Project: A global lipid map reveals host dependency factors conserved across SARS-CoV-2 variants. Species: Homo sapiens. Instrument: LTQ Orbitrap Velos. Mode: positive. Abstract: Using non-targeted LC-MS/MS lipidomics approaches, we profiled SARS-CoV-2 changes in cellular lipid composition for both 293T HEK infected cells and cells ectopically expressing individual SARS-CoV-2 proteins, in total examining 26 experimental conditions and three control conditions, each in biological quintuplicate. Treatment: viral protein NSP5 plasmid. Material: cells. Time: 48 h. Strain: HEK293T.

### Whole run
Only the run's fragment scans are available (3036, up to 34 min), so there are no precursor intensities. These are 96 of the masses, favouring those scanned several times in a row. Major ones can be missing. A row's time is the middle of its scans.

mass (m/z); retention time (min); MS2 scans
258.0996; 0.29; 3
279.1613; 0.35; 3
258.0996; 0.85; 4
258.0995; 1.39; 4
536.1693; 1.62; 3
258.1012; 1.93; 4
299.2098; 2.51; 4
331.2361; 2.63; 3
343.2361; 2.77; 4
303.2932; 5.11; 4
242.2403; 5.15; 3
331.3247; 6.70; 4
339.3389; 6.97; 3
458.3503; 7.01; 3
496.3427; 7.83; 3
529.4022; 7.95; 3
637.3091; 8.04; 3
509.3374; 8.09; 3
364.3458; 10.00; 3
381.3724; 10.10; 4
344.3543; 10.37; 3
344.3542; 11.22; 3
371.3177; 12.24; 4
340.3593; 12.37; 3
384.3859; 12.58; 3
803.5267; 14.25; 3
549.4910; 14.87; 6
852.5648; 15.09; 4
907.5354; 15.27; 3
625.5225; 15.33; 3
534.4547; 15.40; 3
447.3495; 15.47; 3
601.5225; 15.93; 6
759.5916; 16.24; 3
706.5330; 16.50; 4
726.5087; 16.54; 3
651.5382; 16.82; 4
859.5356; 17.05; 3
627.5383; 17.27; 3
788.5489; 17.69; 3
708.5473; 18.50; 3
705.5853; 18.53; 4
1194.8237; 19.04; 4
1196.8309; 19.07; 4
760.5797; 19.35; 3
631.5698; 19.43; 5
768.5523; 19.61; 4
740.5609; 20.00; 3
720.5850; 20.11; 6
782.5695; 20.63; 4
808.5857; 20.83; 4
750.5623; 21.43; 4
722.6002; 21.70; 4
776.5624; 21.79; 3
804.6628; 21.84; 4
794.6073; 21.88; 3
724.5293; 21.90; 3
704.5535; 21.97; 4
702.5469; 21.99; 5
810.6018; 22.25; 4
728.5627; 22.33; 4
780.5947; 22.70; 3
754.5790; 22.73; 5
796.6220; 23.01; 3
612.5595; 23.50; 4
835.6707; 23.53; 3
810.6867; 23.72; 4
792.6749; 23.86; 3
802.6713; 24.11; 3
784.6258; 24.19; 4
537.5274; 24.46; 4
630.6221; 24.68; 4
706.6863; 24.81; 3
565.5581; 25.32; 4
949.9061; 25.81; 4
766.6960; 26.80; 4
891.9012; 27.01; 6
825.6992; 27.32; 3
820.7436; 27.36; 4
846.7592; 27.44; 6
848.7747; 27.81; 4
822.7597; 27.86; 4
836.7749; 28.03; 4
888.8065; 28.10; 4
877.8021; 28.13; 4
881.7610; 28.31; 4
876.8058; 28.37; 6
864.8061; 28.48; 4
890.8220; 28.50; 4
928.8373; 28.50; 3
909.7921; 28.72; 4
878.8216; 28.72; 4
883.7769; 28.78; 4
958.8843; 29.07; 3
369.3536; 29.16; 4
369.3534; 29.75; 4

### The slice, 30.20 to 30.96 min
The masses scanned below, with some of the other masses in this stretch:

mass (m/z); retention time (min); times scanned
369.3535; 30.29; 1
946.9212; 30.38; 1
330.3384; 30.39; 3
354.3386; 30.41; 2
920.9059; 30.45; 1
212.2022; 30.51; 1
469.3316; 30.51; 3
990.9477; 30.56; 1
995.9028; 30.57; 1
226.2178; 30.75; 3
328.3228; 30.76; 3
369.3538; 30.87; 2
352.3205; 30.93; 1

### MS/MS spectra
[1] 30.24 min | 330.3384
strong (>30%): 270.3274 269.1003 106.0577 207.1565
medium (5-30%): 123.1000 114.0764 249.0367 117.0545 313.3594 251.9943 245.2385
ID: Tentative composition C20H44NO2+. Some main peaks are unassigned, so the spectrum may be mixed.

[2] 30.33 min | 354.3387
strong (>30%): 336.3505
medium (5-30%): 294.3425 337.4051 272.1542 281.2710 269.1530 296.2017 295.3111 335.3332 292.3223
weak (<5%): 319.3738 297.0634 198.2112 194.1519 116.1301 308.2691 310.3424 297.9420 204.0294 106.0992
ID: Tentative composition C22H44NO2+. Some main peaks are unassigned, so the spectrum may be mixed.

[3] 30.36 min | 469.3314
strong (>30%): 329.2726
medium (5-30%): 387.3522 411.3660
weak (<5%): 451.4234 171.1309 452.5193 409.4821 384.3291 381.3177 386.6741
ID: Tentative composition C28H46NaO4+. A better scan would help confirm this. Some main peaks are unassigned, so the spectrum may be mixed.

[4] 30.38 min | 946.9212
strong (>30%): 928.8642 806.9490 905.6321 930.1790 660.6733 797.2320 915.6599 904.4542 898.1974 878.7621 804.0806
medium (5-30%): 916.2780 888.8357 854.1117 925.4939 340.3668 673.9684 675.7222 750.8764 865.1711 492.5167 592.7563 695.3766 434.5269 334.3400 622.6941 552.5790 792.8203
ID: Tentative composition C61H120NO5+. A better scan would help confirm this.

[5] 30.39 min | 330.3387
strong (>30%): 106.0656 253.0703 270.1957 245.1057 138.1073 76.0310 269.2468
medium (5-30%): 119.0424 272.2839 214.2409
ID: Tentative composition C20H44NO2+. Some main peaks are unassigned, so the spectrum may be mixed.

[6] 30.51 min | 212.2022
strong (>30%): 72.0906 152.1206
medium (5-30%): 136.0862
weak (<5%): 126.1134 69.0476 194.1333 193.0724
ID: Tentative composition C13H26NO+. Some main peaks are unassigned, so the spectrum may be mixed.

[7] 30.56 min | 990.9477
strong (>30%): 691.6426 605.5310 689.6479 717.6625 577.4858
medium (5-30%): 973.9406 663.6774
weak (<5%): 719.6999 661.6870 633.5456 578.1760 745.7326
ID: The ion is C63H124NO6+.

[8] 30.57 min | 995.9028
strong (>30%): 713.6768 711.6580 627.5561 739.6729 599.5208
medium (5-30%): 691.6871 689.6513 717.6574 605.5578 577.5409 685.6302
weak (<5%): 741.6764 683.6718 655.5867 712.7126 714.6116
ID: Tentative composition C65H119O6+. A better scan would help confirm this.

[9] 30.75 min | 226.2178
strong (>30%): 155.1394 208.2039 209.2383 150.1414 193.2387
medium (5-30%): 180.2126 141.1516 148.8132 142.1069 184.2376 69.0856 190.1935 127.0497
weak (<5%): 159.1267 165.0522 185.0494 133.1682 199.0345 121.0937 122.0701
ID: Tentative composition C14H28NO+. A better scan would help confirm this. Some main peaks are unassigned, so the spectrum may be mixed.

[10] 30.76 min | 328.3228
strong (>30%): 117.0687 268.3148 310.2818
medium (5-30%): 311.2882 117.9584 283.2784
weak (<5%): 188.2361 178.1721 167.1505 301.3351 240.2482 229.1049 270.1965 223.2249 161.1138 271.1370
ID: Tentative composition C20H42NO2+.

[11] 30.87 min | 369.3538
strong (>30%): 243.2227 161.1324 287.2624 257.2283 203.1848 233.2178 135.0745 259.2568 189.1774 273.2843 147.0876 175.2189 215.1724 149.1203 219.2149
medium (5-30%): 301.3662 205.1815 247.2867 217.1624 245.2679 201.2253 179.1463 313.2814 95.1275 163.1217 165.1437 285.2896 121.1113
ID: The ion is C27H45+. A better scan would help confirm this. Some main peaks are unassigned, so the spectrum may be mixed.

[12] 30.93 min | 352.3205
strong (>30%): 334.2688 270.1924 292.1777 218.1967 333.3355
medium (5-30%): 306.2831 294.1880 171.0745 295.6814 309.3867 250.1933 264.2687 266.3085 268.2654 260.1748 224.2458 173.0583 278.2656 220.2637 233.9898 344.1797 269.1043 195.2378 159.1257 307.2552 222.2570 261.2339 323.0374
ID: Tentative composition C20H43NNaO2+. This ion alone may not settle the call. Some main peaks are unassigned, so the spectrum may be mixed.

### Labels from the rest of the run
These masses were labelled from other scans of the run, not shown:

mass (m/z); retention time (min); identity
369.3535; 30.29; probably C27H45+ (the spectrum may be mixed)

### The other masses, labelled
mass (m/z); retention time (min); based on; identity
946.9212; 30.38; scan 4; tentatively C61H120NO5+
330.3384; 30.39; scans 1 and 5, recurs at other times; tentatively C20H44NO2+ (the spectrum may be mixed) (perhaps background, or a peak's tail)
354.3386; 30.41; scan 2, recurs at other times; tentatively C22H44NO2+ (the spectrum may be mixed) (perhaps background, or a peak's tail)
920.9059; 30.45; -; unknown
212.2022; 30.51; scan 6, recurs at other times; tentatively C13H26NO+ (the spectrum may be mixed) (perhaps background, or a peak's tail)
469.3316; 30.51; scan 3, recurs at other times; tentatively C28H46NaO4+ (the spectrum may be mixed) (perhaps background, or a peak's tail)
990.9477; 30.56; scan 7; probably C63H124NO6+
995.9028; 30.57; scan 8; tentatively C65H119O6+
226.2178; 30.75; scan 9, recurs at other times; tentatively C14H28NO+ (the spectrum may be mixed) (perhaps background, or a peak's tail)
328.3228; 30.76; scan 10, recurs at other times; tentatively C20H42NO2+ (perhaps background, or a peak's tail)
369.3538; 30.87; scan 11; probably C27H45+ (the spectrum may be mixed)
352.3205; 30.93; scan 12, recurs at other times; tentatively C20H43NNaO2+ (the spectrum may be mixed) (perhaps background, or a peak's tail)